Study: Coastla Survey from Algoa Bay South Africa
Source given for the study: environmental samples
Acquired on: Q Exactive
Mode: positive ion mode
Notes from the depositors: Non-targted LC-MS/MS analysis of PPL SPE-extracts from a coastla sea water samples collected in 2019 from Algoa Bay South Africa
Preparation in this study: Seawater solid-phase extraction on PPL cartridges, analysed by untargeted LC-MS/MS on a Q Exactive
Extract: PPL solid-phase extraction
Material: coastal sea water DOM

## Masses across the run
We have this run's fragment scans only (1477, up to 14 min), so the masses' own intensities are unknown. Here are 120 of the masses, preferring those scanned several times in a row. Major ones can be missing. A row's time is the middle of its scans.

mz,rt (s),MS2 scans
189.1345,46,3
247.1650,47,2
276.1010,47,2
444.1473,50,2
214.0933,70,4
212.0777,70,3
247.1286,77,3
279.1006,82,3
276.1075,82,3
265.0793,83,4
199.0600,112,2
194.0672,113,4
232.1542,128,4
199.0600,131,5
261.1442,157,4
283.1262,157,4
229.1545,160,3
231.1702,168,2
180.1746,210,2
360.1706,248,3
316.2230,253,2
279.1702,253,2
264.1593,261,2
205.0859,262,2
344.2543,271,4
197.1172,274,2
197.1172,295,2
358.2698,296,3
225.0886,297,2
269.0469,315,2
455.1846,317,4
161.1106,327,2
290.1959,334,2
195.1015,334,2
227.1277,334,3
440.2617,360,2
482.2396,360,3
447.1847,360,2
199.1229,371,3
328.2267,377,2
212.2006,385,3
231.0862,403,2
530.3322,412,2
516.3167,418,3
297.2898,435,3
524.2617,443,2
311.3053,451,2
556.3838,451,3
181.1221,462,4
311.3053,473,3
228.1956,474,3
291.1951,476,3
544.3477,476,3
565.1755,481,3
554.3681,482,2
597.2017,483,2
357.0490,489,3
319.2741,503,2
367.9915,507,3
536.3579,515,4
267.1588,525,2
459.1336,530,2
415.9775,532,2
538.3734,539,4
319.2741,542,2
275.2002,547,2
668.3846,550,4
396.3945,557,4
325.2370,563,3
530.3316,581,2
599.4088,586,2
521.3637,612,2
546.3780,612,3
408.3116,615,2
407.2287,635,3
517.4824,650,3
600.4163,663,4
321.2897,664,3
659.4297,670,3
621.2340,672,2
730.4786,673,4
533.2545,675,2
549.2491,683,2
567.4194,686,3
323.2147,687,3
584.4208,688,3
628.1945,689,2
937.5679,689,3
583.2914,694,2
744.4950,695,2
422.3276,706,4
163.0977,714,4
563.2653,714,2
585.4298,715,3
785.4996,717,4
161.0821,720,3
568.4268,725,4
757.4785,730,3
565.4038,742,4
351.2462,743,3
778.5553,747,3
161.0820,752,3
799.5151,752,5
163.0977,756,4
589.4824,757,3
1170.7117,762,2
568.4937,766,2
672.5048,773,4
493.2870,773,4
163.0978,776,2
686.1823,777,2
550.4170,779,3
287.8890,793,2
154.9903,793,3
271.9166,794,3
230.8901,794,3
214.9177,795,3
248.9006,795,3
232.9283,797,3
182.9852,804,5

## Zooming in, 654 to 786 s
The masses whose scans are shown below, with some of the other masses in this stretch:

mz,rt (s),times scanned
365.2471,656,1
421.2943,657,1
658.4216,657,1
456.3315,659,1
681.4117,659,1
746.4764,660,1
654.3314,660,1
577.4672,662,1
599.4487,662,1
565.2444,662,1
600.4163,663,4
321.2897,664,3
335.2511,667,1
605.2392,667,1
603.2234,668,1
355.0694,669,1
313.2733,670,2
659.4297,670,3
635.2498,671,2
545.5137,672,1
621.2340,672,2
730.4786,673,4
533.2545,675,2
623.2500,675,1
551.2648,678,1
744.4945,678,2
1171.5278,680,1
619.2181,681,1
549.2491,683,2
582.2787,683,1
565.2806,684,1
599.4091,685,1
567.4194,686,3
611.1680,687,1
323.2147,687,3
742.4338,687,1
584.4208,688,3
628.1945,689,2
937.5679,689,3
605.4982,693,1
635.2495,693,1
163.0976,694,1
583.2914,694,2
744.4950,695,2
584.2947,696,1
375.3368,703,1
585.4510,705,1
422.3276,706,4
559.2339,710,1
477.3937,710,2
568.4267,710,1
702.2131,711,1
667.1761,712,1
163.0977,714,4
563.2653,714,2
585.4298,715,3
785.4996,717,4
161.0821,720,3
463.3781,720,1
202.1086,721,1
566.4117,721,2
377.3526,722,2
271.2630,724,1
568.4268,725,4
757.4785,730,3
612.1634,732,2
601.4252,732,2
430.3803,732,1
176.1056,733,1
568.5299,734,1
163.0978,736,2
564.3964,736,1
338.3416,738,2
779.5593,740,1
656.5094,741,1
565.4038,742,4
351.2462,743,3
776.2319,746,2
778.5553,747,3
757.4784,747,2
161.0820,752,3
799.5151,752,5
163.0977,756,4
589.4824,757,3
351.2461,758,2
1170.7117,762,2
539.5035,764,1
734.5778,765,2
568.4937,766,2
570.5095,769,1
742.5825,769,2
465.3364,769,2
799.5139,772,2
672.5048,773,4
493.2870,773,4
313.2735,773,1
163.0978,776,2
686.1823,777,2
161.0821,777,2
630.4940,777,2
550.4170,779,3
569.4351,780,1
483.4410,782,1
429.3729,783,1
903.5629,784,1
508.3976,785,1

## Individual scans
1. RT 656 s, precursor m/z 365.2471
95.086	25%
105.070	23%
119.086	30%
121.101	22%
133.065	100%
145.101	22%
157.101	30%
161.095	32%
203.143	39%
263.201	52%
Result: C25H33O2+; most likely C25H32O2 as [M+H]+. No structure assigned.
Candidates for C25H32O2 [M+H]+, with the chance of each:
CC(C=O)=CC=CC=C(C)C=CC=C(C)C=CC1=C(C)C(=O)CCC1(C)C (in silico): 0.09
CC(C=CC1=C(O)CCCC1(C)C)=CC=CC(C)=Cc1ccc(O)c(C)c1: 0.04
other: 0.87

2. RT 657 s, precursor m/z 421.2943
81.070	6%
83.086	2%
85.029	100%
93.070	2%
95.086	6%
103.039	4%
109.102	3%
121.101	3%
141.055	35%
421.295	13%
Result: The ion is best explained as C25H41O5+.

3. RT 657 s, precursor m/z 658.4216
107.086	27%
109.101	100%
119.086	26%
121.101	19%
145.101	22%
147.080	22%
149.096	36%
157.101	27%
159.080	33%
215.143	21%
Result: By mass alone: 157.101 C12H13+, 149.096 C10H13O+, 119.086 C9H11+, 109.101 C8H13+, 107.086 C8H11+. Tentative formulas, best first: C38H61NO6P+, score 0.23.

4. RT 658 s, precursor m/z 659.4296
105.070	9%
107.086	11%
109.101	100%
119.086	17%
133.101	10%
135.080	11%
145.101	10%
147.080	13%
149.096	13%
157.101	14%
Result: Neutral formula C42H58O6 ([M+H]+); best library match Fucoxanthin, SMILES CC(=O)OC1CC(C)(C)C(=C=CC(C)=CC=CC(C)=CC=CC=C(C)C=CC=C(C)C(=O)CC23OC2(C)CC(O)CC3(C)C)C(C)(O)C1. Isomers are not excluded.

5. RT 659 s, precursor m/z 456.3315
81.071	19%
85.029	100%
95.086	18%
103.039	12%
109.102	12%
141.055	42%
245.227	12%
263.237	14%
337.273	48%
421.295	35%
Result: Mass differences fit H2O + NH3 to 421.295. Ion formula probably C25H46NO6+.

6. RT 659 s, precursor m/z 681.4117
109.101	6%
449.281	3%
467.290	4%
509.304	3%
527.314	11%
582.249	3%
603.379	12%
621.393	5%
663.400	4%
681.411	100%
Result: Mass differences fit C2H4O2 to 621.393. The ion is C42H58NaO6+.

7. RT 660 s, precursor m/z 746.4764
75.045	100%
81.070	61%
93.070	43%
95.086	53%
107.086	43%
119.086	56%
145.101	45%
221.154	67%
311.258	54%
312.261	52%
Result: By mass alone: 145.101 C11H13+, 119.086 C9H11+, 95.086 C7H11+, 81.070 C6H9+, 75.045 C3H7O2+.

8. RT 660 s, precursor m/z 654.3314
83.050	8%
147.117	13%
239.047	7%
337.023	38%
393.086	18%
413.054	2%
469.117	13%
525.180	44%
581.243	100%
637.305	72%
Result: Mass differences fit NH3 to 637.305. Tentatively CC(C)(C)c1ccc(OP2(=O)OCC3(CO2)COP(=O)(Oc2ccc(C(C)(C)C)cc2C(C)(C)C)OC3)c(C(C)(C)C)c1 (C33H50O8P2, [M+NH4]+).
Candidates for C33H50O8P2 [M+NH4]+, with the chance of each:
CC(C)(C)c1ccc(OP2(=O)OCC3(CO2)COP(=O)(Oc2ccc(C(C)(C)C)cc2C(C)(C)C)OC3)c(C(C)(C)C)c1: 0.66
other: 0.34

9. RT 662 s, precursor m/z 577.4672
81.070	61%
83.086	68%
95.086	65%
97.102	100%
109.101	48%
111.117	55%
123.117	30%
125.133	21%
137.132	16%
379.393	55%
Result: [M+H]+ of C32H64O8; probably CC(O)CCCCCCCCCCCCCCCCCCCCCC(O)CCOC1OC(CO)C(O)C(O)C1O or a near isomer.

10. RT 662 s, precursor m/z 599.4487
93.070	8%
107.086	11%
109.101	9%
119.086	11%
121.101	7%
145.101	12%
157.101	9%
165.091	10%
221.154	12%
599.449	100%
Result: Comes out with scan 9, and the two masses fit one molecule, C32H64O8, as [M+H]+ there and [M+Na]+ here. [M+Na]+ of C32H64O8; probably CC(O)CCCCCCCCCCCCCCCCCCCCCC(O)CCOC1OC(CO)C(O)C(O)C1O or a near isomer. This ion alone may not settle the call.

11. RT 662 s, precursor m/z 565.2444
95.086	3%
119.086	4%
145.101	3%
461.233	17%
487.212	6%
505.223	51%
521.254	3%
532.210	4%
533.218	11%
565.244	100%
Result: Mass differences fit C2H4O2 to 505.223. By mass alone: 145.101 C11H13+, 119.086 C9H11+, 95.086 C7H11+. Tentative formulas, best first: C32H37O9+, score 0.25; C33H33N4O5+, score 0.14.

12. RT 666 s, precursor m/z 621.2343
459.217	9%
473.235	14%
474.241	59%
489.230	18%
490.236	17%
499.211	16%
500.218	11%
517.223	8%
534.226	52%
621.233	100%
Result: Tentative formulas, best first: C35H33N4O7+, score 0.08.

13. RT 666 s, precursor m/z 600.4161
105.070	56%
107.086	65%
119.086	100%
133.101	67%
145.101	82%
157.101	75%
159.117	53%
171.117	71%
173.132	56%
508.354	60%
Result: By mass alone: 171.117 C13H15+, 157.101 C12H13+, 145.101 C11H13+, 133.101 C10H13+, 119.086 C9H11+. Tentative formulas, best first: C36H59NO4P+, score 0.11.

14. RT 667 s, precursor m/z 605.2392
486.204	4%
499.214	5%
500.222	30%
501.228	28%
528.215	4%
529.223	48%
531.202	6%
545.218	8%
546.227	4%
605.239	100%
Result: Tentatively C=Cc1c(C)c2cc3nc(c4c5[nH]c(cc6nc(cc1[nH]2)C(C)=C6CC)c(C)c5C(=O)C4(O)C(=O)OC)C(C=CC(=O)O)=C3C (C35H32N4O6, [M+H]+).
Candidates for C35H32N4O6 [M+H]+, with the chance of each:
C=Cc1c(C)c2cc3nc(c4c5[nH]c(cc6nc(cc1[nH]2)C(C)=C6CC)c(C)c5C(=O)C4(O)C(=O)OC)C(C=CC(=O)O)=C3C: 0.55
other: 0.45

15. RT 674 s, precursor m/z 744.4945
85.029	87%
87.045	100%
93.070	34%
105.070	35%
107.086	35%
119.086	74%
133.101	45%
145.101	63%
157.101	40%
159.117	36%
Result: By mass alone: 145.101 C11H13+, 133.101 C10H13+, 119.086 C9H11+, 87.045 C4H7O2+, 85.029 C4H5O2+. Tentative formulas, best first: C43H71NO7P+, score 0.30.

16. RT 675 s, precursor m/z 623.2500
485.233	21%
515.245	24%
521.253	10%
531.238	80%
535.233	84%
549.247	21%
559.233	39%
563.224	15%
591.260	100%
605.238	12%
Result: Tentative formulas, best first: C35H35N4O7+, score 0.28.

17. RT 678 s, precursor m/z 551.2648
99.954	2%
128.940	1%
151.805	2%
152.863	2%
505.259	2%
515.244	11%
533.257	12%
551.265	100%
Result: Mass differences fit 2 H2O to 515.244. Ion formula probably C33H35N4O4+. This ion alone may not settle the call.

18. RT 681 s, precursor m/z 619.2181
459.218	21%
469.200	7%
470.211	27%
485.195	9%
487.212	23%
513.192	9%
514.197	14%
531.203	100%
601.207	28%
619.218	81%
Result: Mass differences fit H2O to 601.207. Tentative formulas, best first: C34H35O11+, score 0.81; C35H31N4O7+, score 0.16. The first would be C34H34O11 as [M+H]+.

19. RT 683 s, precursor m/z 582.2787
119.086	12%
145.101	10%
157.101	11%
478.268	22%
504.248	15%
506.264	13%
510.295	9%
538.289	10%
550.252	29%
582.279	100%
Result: Mass differences fit CH4O to 550.252, CO2 to 538.289. By mass alone: 157.101 C12H13+, 145.101 C11H13+, 119.086 C9H11+.

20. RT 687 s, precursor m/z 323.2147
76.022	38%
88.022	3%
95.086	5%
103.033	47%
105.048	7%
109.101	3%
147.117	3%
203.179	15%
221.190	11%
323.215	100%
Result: By mass alone: 147.117 C11H15+, 109.101 C8H13+, 95.086 C7H11+. Tentative formulas, best first: C18H31N2OS+, score 0.31.

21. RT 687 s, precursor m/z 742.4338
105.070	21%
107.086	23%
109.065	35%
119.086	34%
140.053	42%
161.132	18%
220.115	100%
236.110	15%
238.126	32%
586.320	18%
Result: By mass alone: 161.132 C12H17+, 119.086 C9H11+, 109.065 C7H9O+, 107.086 C8H11+, 105.070 C8H9+. Tentative formulas, best first: C42H64NO8S+, score 0.71. The first would be C42H63NO8S as [M+H]+.

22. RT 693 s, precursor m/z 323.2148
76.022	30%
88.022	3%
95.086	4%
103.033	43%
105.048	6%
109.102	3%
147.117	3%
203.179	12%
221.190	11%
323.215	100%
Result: By mass alone: 147.117 C11H15+, 109.102 C8H13+, 95.086 C7H11+. Tentative formulas, best first: C18H31N2OS+, score 0.35.

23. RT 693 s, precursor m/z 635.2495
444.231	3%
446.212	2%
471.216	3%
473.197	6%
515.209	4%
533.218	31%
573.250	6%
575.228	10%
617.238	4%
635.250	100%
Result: Mass differences fit C6H10O5 to 473.197. Tentative formulas, best first: C30H44NaO11S+, score 0.44.

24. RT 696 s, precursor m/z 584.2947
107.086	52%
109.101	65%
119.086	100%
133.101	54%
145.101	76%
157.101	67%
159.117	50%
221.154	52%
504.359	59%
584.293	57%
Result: By mass alone: 157.101 C12H13+, 145.101 C11H13+, 133.101 C10H13+, 119.086 C9H11+, 109.101 C8H13+.

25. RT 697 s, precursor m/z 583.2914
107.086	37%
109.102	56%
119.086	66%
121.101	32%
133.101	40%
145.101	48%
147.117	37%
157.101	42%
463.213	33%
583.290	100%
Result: By mass alone: 157.101 C12H13+, 145.101 C11H13+, 133.101 C10H13+, 119.086 C9H11+, 109.102 C8H13+. Tentative formulas, best first: C33H43O9+, score 0.18.

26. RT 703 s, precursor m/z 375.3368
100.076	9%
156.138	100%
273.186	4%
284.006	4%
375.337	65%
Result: Ion formula probably C24H43N2O+.

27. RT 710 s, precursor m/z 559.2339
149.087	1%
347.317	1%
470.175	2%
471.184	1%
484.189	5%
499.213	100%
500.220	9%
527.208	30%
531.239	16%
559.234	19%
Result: Mass differences fit CO to 531.239, CH4O to 527.208, C2H4O2 to 499.213. Tentative formulas, best first: C21H39N2O15+, score 0.50.

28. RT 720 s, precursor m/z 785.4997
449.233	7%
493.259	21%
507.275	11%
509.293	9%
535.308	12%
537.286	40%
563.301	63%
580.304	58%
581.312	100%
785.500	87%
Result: C50H65N4O4+; most likely C50H64N4O4 as [M+H]+. No structure assigned.
Candidates for C50H64N4O4 [M+H]+, with the chance of each:
CCCC1=C(C)c2cc3nc(cc4[nH]c(c5c6[nH]c(cc1n2)c(CC)c6C(O)=C5)C(CCC(=O)OCC=C(C)CCC=C(C)CCC=C(C)C)C4C)C(C)=C3C(C)O: 0.26
CCC1=C(C)c2cc3[nH]c(c(C)c4nc(c5c6[nH]c(cc1n2)c(CC)c6C(=O)C5)C(CCC(=O)OCC=C(C)CCC=C(C)CCC=C(C)C)C4C)c(C)c3C(C)O: 0.24
CC(C)=CCCC(C)=CCCC(C)=CCOC(=O)CCC1c2nc(cc3[nH]c(cc4nc(cc5[nH]c6c2CC(=O)c6c5C)C(CC(C)C)=C4C)c(C(C)O)c3C)C1C: 0.07
other: 0.43

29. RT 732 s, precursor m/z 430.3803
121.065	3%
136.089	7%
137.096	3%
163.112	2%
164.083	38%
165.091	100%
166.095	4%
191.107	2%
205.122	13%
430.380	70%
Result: Tentative formulas, best first: C25H53NO2P+, score 0.18. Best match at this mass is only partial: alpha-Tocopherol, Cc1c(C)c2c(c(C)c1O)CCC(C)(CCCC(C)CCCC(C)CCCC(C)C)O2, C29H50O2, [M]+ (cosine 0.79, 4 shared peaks).

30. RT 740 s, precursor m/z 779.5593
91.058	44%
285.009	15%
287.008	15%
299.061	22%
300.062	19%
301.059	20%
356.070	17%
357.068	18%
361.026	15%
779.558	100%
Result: No annotation.

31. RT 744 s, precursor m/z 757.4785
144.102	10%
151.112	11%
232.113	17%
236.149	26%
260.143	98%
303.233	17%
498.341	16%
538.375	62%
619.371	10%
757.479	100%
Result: By mass alone: 151.112 C10H15O+, 144.102 C7H14NO2+.

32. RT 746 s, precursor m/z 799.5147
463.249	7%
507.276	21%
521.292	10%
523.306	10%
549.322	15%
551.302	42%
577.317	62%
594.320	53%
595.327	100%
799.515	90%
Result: Ion formula probably C51H67N4O4+.
Candidates for C51H66N4O4 [M+H]+, with the chance of each:
CCCC1=C(C)c2cc3[nH]c(c(C)c4nc(c5c6[nH]c(cc1n2)c(CC)c6C(=O)C5)C(CCC(=O)OCC=C(C)CCC=C(C)CCC=C(C)C)C4C)c(C)c3C(C)O: 0.23
CCC1=C2C=C3N=C(C=C4N=C(C=C5NC(=C6CC(O)=C1C6=N2)C(CCC(=O)OCC=C(C)CCC=C(C)CCC=C(C)C)C5C)C(C)=C4C(C)O)C(C)=C3CC(C)C: 0.09
other: 0.68

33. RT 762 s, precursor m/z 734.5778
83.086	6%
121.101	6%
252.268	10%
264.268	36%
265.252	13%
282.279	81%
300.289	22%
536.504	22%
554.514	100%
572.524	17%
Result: C40H80NO10+; most likely C40H79NO10 as [M+H]+. No structure assigned.

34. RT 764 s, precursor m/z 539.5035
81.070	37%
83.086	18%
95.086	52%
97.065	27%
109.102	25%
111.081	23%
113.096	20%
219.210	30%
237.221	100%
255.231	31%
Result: The ion is C34H67O4+. Class: Glycerolipids.

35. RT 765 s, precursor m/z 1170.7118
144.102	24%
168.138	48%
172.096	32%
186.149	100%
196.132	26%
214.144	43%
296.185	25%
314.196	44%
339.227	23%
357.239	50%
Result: C57H100N7O18+; most likely C57H96N6O18 as [M+NH4]+. No structure assigned. Class: Peptidomimetics.

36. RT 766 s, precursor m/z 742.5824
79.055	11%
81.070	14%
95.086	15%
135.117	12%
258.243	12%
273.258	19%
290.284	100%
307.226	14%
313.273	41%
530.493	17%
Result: Probably HexCer 36:2;O3, C42H79NO9, as [M+H]+.

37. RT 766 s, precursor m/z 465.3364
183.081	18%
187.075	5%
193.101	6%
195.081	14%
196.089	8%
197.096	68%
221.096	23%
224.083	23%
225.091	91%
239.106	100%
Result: Ion formula probably C31H45O3+.
Candidates, with the chance of each:
CC(C)=CCCC(C)CCCC(C)CCCC(C)=CCC12OC1(C)C(=O)c1ccccc1C2=O as [M+H]+ (in silico): 0.10
CC(=CC(O)C12OC1(C)C(=O)c1ccccc1C2=O)CCCC(C)CCCC(C)CCCC(C)C as [M+H-H2O]+: 0.03
other: 0.87

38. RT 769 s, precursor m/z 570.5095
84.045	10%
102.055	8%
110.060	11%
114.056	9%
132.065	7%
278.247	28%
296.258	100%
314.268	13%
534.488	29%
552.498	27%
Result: A weak lead: Cer 34:1;O4, C34H67NO5, [M+H]+.

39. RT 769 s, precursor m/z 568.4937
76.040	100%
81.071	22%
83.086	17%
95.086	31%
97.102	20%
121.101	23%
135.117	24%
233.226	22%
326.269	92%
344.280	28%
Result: C34H66NO5+; most likely C34H65NO5 as [M+H]+. No structure assigned. Class: Carboxylic acids and derivatives.
Candidates for C34H65NO5 [M+H]+, with the chance of each:
CC(C)CCCCCCCCCCCC(=O)OC(CCCCCCCCCCCC(C)C)CC(=O)NCC(=O)O: 0.48
other: 0.52

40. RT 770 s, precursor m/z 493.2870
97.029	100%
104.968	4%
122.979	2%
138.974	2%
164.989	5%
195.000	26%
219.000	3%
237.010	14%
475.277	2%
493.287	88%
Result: By mass alone: 97.029 C5H5O2+. Tentative formulas, best first: C21H41N4O9+, score 0.09.

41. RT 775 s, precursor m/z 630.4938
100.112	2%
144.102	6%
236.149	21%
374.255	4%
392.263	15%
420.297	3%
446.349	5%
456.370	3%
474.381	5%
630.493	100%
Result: Ion formula probably C35H68NO8+.

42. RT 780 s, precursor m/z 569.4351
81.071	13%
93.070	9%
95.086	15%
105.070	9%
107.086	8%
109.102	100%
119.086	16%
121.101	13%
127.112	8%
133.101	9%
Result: The ion is C40H57O2+. Class: Prenol lipids.

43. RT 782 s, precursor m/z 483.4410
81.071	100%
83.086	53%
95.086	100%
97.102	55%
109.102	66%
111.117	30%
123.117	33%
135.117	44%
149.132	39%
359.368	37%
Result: C30H59O4+; most likely C30H58O4 as [M+H]+. No structure assigned. Class: Glycerolipids.

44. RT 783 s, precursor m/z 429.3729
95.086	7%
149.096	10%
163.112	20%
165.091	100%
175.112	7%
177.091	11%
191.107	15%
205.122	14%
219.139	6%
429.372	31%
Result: The ion is C29H49O2+.

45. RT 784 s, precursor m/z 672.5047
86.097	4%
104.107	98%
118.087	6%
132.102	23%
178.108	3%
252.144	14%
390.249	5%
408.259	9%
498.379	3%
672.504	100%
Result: By mass alone: 132.102 C6H14NO2+, 118.087 C5H12NO2+, 104.107 C5H14NO+. Possible markers: 104.107 (choline). Tentative formulas, best first: C37H70NO9+, score 0.76.

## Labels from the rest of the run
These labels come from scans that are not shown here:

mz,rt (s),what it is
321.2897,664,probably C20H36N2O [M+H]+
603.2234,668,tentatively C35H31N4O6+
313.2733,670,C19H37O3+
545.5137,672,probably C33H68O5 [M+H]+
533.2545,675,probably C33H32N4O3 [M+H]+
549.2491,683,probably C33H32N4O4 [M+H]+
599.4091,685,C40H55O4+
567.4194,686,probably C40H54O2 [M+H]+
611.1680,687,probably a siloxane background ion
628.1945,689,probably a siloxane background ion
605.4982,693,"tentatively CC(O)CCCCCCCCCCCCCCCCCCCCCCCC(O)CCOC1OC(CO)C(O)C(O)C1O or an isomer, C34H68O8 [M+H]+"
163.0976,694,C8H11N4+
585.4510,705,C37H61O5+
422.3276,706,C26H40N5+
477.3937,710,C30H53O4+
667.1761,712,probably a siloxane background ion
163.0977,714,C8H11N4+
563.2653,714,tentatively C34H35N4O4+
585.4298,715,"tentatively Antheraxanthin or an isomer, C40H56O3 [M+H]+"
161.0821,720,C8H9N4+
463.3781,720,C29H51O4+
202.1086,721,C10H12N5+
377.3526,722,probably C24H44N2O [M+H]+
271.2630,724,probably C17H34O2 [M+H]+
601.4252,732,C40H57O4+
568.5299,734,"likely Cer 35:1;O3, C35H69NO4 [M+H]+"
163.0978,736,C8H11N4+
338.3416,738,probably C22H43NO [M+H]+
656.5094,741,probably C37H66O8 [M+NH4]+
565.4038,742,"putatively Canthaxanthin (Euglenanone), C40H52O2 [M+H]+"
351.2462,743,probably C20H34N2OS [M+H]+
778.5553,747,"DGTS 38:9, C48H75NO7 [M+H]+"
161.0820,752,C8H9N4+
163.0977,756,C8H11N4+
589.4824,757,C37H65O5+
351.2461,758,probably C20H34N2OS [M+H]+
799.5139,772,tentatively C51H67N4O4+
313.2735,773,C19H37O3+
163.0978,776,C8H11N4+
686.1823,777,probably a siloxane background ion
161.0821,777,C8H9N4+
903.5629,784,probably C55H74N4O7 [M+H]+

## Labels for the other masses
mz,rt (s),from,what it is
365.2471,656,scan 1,probably C25H32O2 [M+H]+
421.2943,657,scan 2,C25H41O5+
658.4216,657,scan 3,unknown
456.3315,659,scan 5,tentatively C25H46NO6+
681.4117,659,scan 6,probably C42H58NaO6+
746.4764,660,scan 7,unknown
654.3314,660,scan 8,"tentatively CC(C)(C)c1ccc(OP2(=O)OCC3(CO2)COP(=O)(Oc2ccc(C(C)(C)C)cc2C(C)(C)C)OC3)c(C(C)(C)C)c1, C33H50O8P2 [M+NH4]+, usually a lab contaminant"
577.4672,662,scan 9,"likely CC(O)CCCCCCCCCCCCCCCCCCCCCC(O)CCOC1OC(CO)C(O)C(O)C1O or an isomer, C32H64O8 [M+H]+"
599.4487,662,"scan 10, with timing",probably [M+Na]+ of the molecule that gives 577.4672 (C32H64O8)
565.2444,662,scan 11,unknown
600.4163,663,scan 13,unknown
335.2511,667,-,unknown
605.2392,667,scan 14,"tentatively C=Cc1c(C)c2cc3nc(c4c5[nH]c(cc6nc(cc1[nH]2)C(C)=C6CC)c(C)c5C(=O)C4(O)C(=O)OC)C(C=CC(=O)O)=C3C, C35H32N4O6 [M+H]+"
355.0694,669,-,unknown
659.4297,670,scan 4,"putatively Fucoxanthin, C42H58O6 [M+H]+"
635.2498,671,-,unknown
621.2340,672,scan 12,unknown
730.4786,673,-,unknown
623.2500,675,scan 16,unknown
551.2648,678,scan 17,tentatively C33H35N4O4+
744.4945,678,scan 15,unknown
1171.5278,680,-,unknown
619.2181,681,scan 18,unknown
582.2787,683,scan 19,unknown
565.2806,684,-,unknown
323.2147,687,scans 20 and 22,unknown
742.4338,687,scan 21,unknown
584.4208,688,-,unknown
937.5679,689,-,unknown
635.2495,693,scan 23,unknown
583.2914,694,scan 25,unknown
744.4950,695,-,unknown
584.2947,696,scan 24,unknown
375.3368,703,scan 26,tentatively C24H43N2O+
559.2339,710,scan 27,unknown
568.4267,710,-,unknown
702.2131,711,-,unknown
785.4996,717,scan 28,probably C50H64N4O4 [M+H]+
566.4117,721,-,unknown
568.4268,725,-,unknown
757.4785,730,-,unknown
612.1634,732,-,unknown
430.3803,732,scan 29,unknown
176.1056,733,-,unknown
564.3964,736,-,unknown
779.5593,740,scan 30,unknown
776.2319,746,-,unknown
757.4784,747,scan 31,unknown
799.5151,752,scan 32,tentatively C51H67N4O4+
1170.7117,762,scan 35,probably C57H96N6O18 [M+NH4]+
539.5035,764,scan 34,C34H67O4+
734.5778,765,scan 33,probably C40H79NO10 [M+H]+
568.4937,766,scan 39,probably C34H65NO5 [M+H]+
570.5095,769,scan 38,"tentatively Cer 34:1;O4, C34H67NO5 [M+H]+"
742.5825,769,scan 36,"likely HexCer 36:2;O3, C42H79NO9 [M+H]+"
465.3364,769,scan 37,tentatively C31H45O3+
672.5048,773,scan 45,unknown
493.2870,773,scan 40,unknown
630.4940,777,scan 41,tentatively C35H68NO8+
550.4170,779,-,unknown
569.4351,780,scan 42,C40H57O2+
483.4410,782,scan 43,probably C30H58O4 [M+H]+
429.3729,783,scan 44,C29H49O2+
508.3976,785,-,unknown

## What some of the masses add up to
- At 662 s, 2 masses probably come from one molecule, likely CC(O)CCCCCCCCCCCCCCCCCCCCCC(O)CCOC1OC(CO)C(O)C(O)C1O or an isomer (C32H64O8): 577.4672 [M+H]+ and 599.4487 [M+Na]+.